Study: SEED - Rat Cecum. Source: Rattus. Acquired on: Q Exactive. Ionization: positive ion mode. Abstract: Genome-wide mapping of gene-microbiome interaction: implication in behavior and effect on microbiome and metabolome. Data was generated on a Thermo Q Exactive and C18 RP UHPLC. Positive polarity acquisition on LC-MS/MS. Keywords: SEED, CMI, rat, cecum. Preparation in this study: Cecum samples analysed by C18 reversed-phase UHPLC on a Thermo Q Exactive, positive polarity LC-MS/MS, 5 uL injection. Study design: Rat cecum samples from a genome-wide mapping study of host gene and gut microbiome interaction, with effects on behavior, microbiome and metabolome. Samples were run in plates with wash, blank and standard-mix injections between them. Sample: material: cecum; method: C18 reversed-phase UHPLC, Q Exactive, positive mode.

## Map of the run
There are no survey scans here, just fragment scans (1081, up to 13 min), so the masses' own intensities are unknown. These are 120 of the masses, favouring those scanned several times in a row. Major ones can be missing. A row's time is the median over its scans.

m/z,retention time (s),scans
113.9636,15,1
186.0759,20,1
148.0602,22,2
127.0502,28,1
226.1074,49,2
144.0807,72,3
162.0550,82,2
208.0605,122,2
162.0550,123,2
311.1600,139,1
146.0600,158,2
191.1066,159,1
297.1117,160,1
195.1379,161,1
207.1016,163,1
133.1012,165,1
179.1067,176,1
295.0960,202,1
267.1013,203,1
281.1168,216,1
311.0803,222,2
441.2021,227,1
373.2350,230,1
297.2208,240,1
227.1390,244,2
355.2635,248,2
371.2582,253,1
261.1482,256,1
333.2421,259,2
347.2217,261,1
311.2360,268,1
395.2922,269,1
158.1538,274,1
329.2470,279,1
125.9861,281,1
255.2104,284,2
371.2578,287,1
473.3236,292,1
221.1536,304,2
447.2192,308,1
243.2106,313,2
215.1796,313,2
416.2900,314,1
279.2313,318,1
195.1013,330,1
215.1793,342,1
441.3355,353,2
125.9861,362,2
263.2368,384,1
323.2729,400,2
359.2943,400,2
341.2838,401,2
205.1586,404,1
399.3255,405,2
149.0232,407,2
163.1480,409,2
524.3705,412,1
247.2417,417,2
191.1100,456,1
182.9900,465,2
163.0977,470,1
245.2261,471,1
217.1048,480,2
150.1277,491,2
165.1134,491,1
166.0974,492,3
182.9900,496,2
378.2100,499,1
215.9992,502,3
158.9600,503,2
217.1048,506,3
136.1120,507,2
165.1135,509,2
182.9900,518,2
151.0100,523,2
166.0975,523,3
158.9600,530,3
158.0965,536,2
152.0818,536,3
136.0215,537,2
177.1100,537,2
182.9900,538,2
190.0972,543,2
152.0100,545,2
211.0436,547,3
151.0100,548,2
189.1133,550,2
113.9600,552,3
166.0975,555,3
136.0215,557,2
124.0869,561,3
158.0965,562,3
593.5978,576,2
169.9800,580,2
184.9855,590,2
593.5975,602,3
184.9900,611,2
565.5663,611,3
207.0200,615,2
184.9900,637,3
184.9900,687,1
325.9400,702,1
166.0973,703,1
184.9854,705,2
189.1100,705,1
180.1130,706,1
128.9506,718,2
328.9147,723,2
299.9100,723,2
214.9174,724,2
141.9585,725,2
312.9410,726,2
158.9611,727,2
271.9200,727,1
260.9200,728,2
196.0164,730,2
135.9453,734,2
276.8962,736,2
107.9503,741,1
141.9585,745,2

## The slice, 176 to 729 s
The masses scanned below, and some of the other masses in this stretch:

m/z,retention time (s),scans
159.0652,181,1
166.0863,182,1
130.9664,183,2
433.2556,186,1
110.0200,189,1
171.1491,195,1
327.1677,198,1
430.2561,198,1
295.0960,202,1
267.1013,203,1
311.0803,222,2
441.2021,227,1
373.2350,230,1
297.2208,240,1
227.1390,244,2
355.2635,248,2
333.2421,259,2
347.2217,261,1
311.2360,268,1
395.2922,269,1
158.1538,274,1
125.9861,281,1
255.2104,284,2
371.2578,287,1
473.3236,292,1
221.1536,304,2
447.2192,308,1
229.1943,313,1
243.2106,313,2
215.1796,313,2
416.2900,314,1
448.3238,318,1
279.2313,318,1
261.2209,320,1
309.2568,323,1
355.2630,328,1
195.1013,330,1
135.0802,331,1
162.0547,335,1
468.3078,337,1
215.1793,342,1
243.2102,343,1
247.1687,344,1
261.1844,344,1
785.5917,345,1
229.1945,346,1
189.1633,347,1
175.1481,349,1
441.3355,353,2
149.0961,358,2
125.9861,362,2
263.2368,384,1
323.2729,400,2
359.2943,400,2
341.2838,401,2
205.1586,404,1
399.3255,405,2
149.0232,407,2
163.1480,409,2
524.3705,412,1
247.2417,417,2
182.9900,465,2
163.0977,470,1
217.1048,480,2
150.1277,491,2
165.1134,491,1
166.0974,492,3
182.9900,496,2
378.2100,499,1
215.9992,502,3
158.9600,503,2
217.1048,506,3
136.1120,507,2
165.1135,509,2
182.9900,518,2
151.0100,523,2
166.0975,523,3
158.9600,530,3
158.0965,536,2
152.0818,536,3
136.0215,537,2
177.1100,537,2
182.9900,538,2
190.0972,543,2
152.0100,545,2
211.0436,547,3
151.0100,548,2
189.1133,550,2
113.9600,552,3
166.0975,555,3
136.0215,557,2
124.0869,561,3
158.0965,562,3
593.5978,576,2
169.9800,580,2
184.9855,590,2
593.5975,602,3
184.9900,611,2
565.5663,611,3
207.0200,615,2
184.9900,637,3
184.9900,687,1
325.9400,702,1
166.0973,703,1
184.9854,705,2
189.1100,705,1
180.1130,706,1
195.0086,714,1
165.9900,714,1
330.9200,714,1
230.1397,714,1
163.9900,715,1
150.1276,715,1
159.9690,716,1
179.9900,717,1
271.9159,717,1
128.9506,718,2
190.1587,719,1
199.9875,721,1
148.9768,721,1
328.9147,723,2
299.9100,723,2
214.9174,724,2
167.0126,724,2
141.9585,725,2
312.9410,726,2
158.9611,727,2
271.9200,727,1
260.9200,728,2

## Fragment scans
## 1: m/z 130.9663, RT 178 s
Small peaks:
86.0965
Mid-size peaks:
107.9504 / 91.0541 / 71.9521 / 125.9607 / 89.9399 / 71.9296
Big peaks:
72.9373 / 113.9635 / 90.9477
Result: Reads as inorganic or metal-containing ion. (p = 0.80)

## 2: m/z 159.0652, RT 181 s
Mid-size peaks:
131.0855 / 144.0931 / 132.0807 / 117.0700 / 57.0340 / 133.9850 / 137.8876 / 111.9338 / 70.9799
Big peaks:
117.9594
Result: Tentative composition C7H11O4+. A better scan would help confirm this.

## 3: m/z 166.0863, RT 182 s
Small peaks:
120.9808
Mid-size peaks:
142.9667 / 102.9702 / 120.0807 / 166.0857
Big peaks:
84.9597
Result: Composition C9H12NO2+; not identified further. Some main peaks are unassigned, so the spectrum may be mixed.

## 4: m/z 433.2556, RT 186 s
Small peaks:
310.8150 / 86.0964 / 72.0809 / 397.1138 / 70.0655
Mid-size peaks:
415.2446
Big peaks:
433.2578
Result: Mass differences fit H2O to 415.2446. Low-mass fragments fit 86.0964 C5H12N+, 72.0809 C4H10N+, 70.0655 C4H8N+. Often a marker: 86.0964 (leucine or isoleucine immonium), 70.0655 (proline immonium); isomers are possible.

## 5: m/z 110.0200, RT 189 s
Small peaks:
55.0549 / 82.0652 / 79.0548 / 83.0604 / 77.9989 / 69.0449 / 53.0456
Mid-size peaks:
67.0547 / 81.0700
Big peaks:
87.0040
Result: Reads as inorganic or metal-containing ion. A better scan would help confirm this. (p = 0.90)

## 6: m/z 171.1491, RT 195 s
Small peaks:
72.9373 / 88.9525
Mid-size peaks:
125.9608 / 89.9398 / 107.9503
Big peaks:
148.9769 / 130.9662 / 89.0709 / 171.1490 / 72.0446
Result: Tentative composition C9H19N2O+. Some main peaks are unassigned, so the spectrum may be mixed.

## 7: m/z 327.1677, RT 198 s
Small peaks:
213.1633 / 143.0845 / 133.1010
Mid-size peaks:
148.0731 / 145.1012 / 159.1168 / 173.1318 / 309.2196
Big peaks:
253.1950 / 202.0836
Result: Tentative composition C17H24N2NaO3+. A better scan would help confirm this. (p = 0.86).
Assigned peaks:
- 133.1010 C10H13+
- 143.0845 C11H11+
- 145.1012 C11H13+
- 148.0731 C7H11NNaO+
- 159.1168 C12H15+
- 173.1318 C13H17+
- 202.0836 C10H13NNaO2+
- 213.1633 C16H21+

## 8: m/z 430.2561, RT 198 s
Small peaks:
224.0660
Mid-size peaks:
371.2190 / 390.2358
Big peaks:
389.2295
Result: Tentative composition C23H37NNaO5+. Another ion of the same compound would help confirm this. (p = 0.87).
Assigned peaks:
- 371.2190 C21H32NaO4+
- 389.2295 C21H34NaO5+

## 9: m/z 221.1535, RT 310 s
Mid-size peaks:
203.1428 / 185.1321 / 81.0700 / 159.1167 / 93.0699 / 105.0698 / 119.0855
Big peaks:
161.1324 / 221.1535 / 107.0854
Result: Composition C14H21O2+; not identified further. (p = 1.00).
Assigned peaks:
- 81.0700 C6H9+
- 93.0699 C7H9+
- 105.0698 C8H9+
- 107.0854 C8H11+
- 119.0855 C9H11+
- 159.1167 C12H15+
- 161.1324 C12H17+
- 185.1321 C14H17+
- 203.1428 C14H19O+
- 221.1535 C14H21O2+ precursor

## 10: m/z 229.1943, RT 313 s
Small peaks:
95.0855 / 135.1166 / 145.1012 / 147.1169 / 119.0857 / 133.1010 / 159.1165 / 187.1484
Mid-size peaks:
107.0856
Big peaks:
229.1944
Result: Composition C17H25+; not identified further. (p = 0.99).
Assigned peaks:
- 95.0855 C7H11+
- 107.0856 C8H11+
- 119.0857 C9H11+
- 133.1010 C10H13+
- 135.1166 C10H15+
- 145.1012 C11H13+
- 147.1169 C11H15+
- 159.1165 C12H15+
- 187.1484 C14H19+
- 229.1944 C17H25+ precursor

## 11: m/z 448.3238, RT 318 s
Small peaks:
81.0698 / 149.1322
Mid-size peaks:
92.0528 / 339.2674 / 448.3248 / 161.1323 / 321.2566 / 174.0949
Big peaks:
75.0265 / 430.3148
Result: Tentative composition C27H46NO2S+. (p = 0.84).
Assigned peaks:
- 75.0265 C3H7S+
- 81.0698 C6H9+
- 92.0528 C3H10NS+
- 149.1322 C11H17+
- 161.1323 C12H17+
- 174.0949 C8H16NOS+
- 321.2566 C24H33+
- 339.2674 C24H35O+
- 430.3148 C27H44NOS+
- 448.3248 C27H46NO2S+ precursor

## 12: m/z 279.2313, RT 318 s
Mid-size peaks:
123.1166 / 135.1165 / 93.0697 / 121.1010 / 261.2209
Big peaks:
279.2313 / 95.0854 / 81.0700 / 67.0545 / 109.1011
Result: Composition C18H31O2+; not identified further. (p = 1.00). Likely class: Fatty Acyls.
Assigned peaks:
- 67.0545 C5H7+
- 81.0700 C6H9+
- 93.0697 C7H9+
- 95.0854 C7H11+
- 109.1011 C8H13+
- 121.1010 C9H13+
- 123.1166 C9H15+
- 135.1165 C10H15+
- 261.2209 C18H29O+
- 279.2313 C18H31O2+ precursor

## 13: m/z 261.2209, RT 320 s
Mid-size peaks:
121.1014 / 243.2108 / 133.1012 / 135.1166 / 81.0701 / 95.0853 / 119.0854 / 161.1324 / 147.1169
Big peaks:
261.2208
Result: Composition C18H29O+; not identified further. (p = 1.00).
Assigned peaks:
- 81.0701 C6H9+
- 95.0853 C7H11+
- 119.0854 C9H11+
- 121.1014 C9H13+
- 133.1012 C10H13+
- 135.1166 C10H15+
- 147.1169 C11H15+
- 161.1324 C12H17+
- 243.2108 C18H27+
- 261.2208 C18H29O+ precursor

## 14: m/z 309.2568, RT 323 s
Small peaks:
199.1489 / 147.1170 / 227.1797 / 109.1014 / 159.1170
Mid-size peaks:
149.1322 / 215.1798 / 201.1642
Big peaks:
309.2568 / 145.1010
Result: Composition C23H33+; not identified further. May be an in-source fragment. (p = 0.94).
Assigned peaks:
- 109.1014 C8H13+
- 145.1010 C11H13+
- 147.1170 C11H15+
- 149.1322 C11H17+
- 159.1170 C12H15+
- 199.1489 C15H19+
- 201.1642 C15H21+
- 215.1798 C16H23+
- 227.1797 C17H23+
- 309.2568 C23H33+ precursor

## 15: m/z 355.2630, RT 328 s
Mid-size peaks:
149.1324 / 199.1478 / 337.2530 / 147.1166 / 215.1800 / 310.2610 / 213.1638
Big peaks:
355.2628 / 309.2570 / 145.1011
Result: Composition C24H35O2+; not identified further. (p = 1.00). Likely class: Steroids and steroid derivatives.
Assigned peaks:
- 145.1011 C11H13+
- 147.1166 C11H15+
- 149.1324 C11H17+
- 199.1478 C15H19+
- 213.1638 C16H21+
- 215.1800 C16H23+
- 309.2570 C23H33+
- 337.2530 C24H33O+
- 355.2628 C24H35O2+ precursor

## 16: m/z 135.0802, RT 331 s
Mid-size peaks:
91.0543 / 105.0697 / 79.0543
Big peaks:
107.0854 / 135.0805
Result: Composition C9H11O+; not identified further. (p = 1.00). Likely class: Benzene and substituted derivatives.
Assigned peaks:
- 79.0543 C6H7+
- 91.0543 C7H7+
- 105.0697 C8H9+
- 107.0854 C8H11+
- 135.0805 C9H11O+ precursor

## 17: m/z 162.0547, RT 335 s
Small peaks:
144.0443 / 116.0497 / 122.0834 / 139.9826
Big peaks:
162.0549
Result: Likely formula C9H7NO2 ([M+H]+, ion C9H8NO2+). (p = 0.98).
Candidates for C9H7NO2 [M+H]+, with the chance of each:
- 2,8-Quinolinediol, O=c1ccc2cccc(O)c2[nH]1: 0.44
- quinoline-2,6-diol, Oc1ccc2nc(O)ccc2c1: 0.07
- 5-hydroxy-1H-quinolin-2-one, O=c1ccc2c(O)cccc2[nH]1: 0.04
- none of these: 0.45
Assigned peaks:
- 116.0497 C8H6N+
- 144.0443 C9H6NO+
- 162.0549 C9H8NO2+ precursor

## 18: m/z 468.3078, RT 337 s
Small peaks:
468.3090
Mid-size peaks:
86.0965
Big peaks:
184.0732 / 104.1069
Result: lysophosphatidylcholine; LPC 14:0; C22H46NO7P; [M+H]+. The spectrum gives chain length, not branching or attachment site.
Assigned peaks:
- 86.0965 C5H12N+
- 104.1069 C5H14NO+
- 184.0732 C5H15NO4P+
- 468.3090 C22H47NO7P+ precursor

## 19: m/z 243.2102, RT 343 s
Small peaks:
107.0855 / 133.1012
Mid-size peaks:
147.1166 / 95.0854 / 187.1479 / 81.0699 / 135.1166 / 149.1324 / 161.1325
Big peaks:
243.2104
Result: Composition C18H27+; not identified further. (p = 1.00).
Assigned peaks:
- 81.0699 C6H9+
- 95.0854 C7H11+
- 107.0855 C8H11+
- 133.1012 C10H13+
- 135.1166 C10H15+
- 147.1166 C11H15+
- 149.1324 C11H17+
- 161.1325 C12H17+
- 187.1479 C14H19+
- 243.2104 C18H27+ precursor

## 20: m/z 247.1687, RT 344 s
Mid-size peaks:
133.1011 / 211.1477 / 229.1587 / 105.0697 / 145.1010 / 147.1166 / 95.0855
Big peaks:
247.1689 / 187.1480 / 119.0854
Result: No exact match. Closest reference: 7-methylidene-10-oxo-4-propan-2-ylundec-5-enoic acid, C=C(C=CC(CCC(=O)O)C(C)C)CCC(C)=O ([M+H-H2O]+ 235.1693), shifted by +12.0000 (+C). Ion formula C16H23O2+. The formula is firmer than the structure.
Assigned peaks:
- 95.0855 C7H11+
- 105.0697 C8H9+
- 119.0854 C9H11+
- 133.1011 C10H13+
- 145.1010 C11H13+
- 147.1166 C11H15+
- 187.1480 C14H19+
- 211.1477 C16H19+
- 229.1587 C16H21O+
- 247.1689 C16H23O2+ precursor

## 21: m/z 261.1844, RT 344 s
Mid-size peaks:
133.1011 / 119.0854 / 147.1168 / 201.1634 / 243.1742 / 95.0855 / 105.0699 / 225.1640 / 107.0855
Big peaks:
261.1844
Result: Composition C17H25O2+; not identified further. (p = 1.00).
Assigned peaks:
- 95.0855 C7H11+
- 105.0699 C8H9+
- 107.0855 C8H11+
- 119.0854 C9H11+
- 133.1011 C10H13+
- 147.1168 C11H15+
- 201.1634 C15H21+
- 225.1640 C17H21+
- 243.1742 C17H23O+
- 261.1844 C17H25O2+ precursor

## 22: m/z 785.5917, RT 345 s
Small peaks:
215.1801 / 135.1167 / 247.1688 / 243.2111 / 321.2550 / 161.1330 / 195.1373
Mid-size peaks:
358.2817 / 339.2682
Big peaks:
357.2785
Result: Composition C48H81O8+; not identified further. (p = 1.00). Likely class: Steroids and steroid derivatives.
Assigned peaks:
- 135.1167 C10H15+
- 161.1330 C12H17+
- 195.1373 C12H19O2+
- 215.1801 C16H23+
- 243.2111 C18H27+
- 247.1688 C16H23O2+
- 339.2682 C24H35O+
- 357.2785 C24H37O2+

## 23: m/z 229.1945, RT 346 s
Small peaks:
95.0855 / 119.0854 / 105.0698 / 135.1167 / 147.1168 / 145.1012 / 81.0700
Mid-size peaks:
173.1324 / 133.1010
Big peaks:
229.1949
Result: Composition C17H25+; not identified further. (p = 0.99).
Assigned peaks:
- 81.0700 C6H9+
- 95.0855 C7H11+
- 105.0698 C8H9+
- 119.0854 C9H11+
- 133.1010 C10H13+
- 135.1167 C10H15+
- 145.1012 C11H13+
- 147.1168 C11H15+
- 173.1324 C13H17+
- 229.1949 C17H25+ precursor

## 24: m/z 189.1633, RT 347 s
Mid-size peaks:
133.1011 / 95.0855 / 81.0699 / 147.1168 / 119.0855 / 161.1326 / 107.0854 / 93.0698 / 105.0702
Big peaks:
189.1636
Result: Composition C14H21+; not identified further. (p = 1.00).
Assigned peaks:
- 81.0699 C6H9+
- 93.0698 C7H9+
- 95.0855 C7H11+
- 105.0702 C8H9+
- 107.0854 C8H11+
- 119.0855 C9H11+
- 133.1011 C10H13+
- 147.1168 C11H15+
- 161.1326 C12H17+
- 189.1636 C14H21+ precursor

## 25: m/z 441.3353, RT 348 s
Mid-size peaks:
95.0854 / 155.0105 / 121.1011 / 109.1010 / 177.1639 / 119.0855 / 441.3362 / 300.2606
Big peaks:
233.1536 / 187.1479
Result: Composition C29H45O3+; not identified further. (p = 1.00).
Assigned peaks:
- 95.0854 C7H11+
- 109.1010 C8H13+
- 119.0855 C9H11+
- 121.1011 C9H13+
- 177.1639 C13H21+
- 187.1479 C14H19+
- 233.1536 C15H21O2+
- 441.3362 C29H45O3+ precursor

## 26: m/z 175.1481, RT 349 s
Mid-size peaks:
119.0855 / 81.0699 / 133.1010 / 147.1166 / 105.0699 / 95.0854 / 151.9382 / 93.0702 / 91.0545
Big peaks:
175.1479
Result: Composition C13H19+; not identified further. (p = 1.00).
Assigned peaks:
- 81.0699 C6H9+
- 91.0545 C7H7+
- 93.0702 C7H9+
- 95.0854 C7H11+
- 105.0699 C8H9+
- 119.0855 C9H11+
- 133.1010 C10H13+
- 147.1166 C11H15+
- 175.1479 C13H19+ precursor

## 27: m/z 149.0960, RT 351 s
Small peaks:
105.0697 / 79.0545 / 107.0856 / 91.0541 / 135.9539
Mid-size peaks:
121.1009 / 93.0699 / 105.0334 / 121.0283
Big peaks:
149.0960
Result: Composition C10H13O+; not identified further. (p = 1.00).
Assigned peaks:
- 79.0545 C6H7+
- 91.0541 C7H7+
- 93.0699 C7H9+
- 105.0334 C7H5O+
- 105.0697 C8H9+
- 107.0856 C8H11+
- 121.1009 C9H13+
- 149.0960 C10H13O+ precursor

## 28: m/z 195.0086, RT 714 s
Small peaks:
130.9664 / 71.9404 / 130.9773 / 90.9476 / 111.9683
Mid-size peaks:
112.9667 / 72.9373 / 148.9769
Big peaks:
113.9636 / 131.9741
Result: Reads as inorganic or metal-containing ion. (p = 0.80)

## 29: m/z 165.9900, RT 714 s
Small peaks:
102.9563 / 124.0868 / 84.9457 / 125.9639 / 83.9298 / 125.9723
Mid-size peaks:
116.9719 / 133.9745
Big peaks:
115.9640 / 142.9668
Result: Reads as inorganic or metal-containing ion. (p = 0.80)

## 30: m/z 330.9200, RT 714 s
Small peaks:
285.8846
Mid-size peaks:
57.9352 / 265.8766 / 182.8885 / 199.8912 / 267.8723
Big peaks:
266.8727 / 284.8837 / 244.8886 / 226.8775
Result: Reads as inorganic or metal-containing ion. (p = 0.80)

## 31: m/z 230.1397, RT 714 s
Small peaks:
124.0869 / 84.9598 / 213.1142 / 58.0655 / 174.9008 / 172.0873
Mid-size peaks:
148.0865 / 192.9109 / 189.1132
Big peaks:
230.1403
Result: Tentative composition C12H16N5+. (p = 0.66).
Assigned peaks:
- 58.0655 C3H8N+
- 124.0869 C6H10N3+
- 148.0865 C8H10N3+
- 172.0873 C10H10N3+
- 189.1132 C10H13N4+
- 213.1142 C12H13N4+
- 230.1403 C12H16N5+ precursor

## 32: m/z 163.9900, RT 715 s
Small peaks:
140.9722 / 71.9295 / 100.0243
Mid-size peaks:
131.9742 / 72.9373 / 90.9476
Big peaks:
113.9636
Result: Reads as inorganic or metal-containing ion. (p = 0.80)

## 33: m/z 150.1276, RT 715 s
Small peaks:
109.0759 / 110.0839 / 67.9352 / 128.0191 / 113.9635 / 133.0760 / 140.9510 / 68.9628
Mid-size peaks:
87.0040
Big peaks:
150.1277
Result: Tentative composition C10H16N+.

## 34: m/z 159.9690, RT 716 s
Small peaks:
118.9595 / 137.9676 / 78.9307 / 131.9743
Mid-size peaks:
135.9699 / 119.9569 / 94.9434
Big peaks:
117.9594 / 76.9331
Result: Reads as inorganic or metal-containing ion. (p = 0.80)

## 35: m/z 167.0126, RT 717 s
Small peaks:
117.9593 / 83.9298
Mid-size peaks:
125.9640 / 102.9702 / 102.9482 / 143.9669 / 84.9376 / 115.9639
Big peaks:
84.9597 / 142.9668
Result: Reads as inorganic or metal-containing ion. (p = 0.80)

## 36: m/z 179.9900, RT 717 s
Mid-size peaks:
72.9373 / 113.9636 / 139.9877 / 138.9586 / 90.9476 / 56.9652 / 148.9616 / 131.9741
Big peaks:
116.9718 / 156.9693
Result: Reads as inorganic or metal-containing ion. (p = 0.80)

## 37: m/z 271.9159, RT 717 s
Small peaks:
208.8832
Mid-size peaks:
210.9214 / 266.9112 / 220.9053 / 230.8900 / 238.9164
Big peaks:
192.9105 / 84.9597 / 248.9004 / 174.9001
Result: Reads as inorganic or metal-containing ion. (p = 0.80)

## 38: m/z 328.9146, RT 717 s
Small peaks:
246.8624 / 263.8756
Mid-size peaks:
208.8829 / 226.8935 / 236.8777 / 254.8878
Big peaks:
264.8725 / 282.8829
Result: Reads as inorganic or metal-containing ion. (p = 0.80)

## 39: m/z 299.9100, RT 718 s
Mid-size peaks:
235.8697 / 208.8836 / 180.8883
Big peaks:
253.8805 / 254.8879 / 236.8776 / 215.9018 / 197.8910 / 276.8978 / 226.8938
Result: Reads as inorganic or metal-containing ion. (p = 0.80)

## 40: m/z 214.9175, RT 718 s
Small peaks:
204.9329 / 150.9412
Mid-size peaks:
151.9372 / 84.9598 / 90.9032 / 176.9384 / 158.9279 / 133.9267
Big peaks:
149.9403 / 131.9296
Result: Reads as inorganic or metal-containing ion. (p = 0.80)

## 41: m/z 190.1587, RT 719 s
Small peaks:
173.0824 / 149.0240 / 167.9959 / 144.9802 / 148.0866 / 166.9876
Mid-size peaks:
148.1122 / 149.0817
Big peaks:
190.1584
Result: Composition C13H20N+; not identified further. A better scan would help confirm this.

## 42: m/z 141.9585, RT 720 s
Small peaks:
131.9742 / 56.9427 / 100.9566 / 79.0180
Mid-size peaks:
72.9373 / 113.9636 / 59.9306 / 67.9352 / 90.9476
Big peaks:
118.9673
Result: Reads as inorganic or metal-containing ion. (p = 0.80)

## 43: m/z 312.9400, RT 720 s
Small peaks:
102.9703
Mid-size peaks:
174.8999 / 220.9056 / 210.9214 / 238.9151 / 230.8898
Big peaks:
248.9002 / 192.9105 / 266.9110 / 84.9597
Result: Reads as inorganic or metal-containing ion. (p = 0.80)

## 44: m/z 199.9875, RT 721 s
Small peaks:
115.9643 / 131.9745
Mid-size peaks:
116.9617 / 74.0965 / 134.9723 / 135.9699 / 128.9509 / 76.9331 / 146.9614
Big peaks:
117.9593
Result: Reads as inorganic or metal-containing ion. (p = 0.80)

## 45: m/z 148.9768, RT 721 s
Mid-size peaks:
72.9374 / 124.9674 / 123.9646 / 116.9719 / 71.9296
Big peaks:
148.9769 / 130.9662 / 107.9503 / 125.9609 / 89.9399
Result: Reads as inorganic or metal-containing ion. (p = 0.80)

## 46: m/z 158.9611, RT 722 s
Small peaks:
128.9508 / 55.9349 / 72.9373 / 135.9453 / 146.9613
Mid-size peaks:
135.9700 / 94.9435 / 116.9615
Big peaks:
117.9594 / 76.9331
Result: Reads as inorganic or metal-containing ion. (p = 0.80)

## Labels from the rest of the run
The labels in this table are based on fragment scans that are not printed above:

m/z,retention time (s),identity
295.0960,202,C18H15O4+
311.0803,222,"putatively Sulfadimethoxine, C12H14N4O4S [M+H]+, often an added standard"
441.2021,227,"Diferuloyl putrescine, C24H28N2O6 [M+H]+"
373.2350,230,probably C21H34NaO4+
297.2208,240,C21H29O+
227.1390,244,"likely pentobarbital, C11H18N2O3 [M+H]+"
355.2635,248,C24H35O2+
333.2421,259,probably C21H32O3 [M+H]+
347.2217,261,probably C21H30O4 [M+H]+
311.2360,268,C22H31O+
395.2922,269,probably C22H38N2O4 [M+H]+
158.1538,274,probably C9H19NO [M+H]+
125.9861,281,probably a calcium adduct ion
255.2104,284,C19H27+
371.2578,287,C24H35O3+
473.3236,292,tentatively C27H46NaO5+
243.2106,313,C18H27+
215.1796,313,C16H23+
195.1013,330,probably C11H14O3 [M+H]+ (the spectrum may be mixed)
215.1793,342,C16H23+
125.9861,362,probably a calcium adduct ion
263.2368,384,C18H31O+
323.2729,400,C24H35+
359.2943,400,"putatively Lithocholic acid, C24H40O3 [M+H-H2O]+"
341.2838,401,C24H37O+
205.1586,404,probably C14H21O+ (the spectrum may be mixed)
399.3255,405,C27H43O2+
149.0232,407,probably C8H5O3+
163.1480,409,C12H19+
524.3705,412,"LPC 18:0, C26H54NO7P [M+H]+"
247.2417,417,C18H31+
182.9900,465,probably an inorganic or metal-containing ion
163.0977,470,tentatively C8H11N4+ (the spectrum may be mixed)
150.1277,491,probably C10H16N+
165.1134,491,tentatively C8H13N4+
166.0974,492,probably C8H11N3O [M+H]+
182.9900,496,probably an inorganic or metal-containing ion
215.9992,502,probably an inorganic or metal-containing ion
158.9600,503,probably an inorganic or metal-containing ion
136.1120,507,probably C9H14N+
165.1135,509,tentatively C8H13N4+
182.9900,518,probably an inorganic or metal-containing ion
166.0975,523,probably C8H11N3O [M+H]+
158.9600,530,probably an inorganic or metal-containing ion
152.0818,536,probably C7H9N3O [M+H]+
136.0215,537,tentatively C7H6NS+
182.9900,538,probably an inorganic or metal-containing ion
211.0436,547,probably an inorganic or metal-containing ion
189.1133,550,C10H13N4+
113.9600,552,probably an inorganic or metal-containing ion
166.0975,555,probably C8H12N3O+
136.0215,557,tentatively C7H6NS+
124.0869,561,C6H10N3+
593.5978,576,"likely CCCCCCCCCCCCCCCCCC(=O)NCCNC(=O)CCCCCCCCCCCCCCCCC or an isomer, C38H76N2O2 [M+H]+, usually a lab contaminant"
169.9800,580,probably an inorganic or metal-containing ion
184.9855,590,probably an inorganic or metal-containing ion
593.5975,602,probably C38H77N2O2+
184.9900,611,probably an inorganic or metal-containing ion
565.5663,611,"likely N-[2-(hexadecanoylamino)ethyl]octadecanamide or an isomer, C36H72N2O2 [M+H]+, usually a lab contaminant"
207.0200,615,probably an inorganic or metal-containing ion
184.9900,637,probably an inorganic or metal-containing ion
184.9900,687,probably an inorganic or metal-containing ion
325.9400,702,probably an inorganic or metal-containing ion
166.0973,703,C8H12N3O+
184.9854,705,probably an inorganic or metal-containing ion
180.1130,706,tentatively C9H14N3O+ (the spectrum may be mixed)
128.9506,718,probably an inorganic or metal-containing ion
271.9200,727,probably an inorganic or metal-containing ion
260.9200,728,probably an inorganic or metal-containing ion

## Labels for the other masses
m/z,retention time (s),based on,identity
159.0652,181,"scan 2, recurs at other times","tentatively C7H11O4+ (perhaps background, or a peak's tail)"
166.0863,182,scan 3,probably C9H12NO2+ (the spectrum may be mixed)
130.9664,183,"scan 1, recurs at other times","probably an inorganic or metal-containing ion (perhaps background, or a peak's tail)"
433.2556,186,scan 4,not assigned
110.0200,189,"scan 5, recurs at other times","probably an inorganic or metal-containing ion (perhaps background, or a peak's tail)"
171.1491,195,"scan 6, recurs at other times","tentatively C9H19N2O+ (the spectrum may be mixed) (perhaps background, or a peak's tail)"
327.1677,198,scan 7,tentatively C17H24N2NaO3+
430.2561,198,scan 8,tentatively C23H37NNaO5+
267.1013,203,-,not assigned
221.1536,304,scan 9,C14H21O2+
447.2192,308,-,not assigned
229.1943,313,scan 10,C17H25+
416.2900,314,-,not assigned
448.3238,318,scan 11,tentatively C27H46NO2S+
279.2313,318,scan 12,C18H31O2+
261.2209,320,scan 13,C18H29O+
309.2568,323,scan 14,probably C23H33+
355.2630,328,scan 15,C24H35O2+
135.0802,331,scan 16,C9H11O+
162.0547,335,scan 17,probably C9H7NO2 [M+H]+
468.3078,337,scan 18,"LPC 14:0, C22H46NO7P [M+H]+"
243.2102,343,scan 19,C18H27+
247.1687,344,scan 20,C16H23O2+
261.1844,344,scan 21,C17H25O2+
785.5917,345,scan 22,C48H81O8+
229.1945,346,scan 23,C17H25+
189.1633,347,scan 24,C14H21+
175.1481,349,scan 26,C13H19+
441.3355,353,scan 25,C29H45O3+
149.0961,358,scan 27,C10H13O+
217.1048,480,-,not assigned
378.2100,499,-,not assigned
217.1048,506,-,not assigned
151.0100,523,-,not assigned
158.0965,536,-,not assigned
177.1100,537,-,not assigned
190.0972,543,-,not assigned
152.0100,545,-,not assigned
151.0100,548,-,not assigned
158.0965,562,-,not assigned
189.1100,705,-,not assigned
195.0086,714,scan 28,probably an inorganic or metal-containing ion
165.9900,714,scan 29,probably an inorganic or metal-containing ion
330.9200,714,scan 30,probably an inorganic or metal-containing ion
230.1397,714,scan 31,tentatively C12H16N5+
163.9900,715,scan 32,probably an inorganic or metal-containing ion
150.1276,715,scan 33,tentatively C10H16N+
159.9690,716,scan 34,probably an inorganic or metal-containing ion
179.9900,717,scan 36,probably an inorganic or metal-containing ion
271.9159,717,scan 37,probably an inorganic or metal-containing ion
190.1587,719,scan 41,probably C13H20N+
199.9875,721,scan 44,probably an inorganic or metal-containing ion
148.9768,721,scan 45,probably an inorganic or metal-containing ion
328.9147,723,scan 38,probably an inorganic or metal-containing ion
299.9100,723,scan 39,probably an inorganic or metal-containing ion
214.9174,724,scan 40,probably an inorganic or metal-containing ion
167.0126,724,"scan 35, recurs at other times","probably an inorganic or metal-containing ion (perhaps background, or a peak's tail)"
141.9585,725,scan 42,probably an inorganic or metal-containing ion
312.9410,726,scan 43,probably an inorganic or metal-containing ion
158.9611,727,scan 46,probably an inorganic or metal-containing ion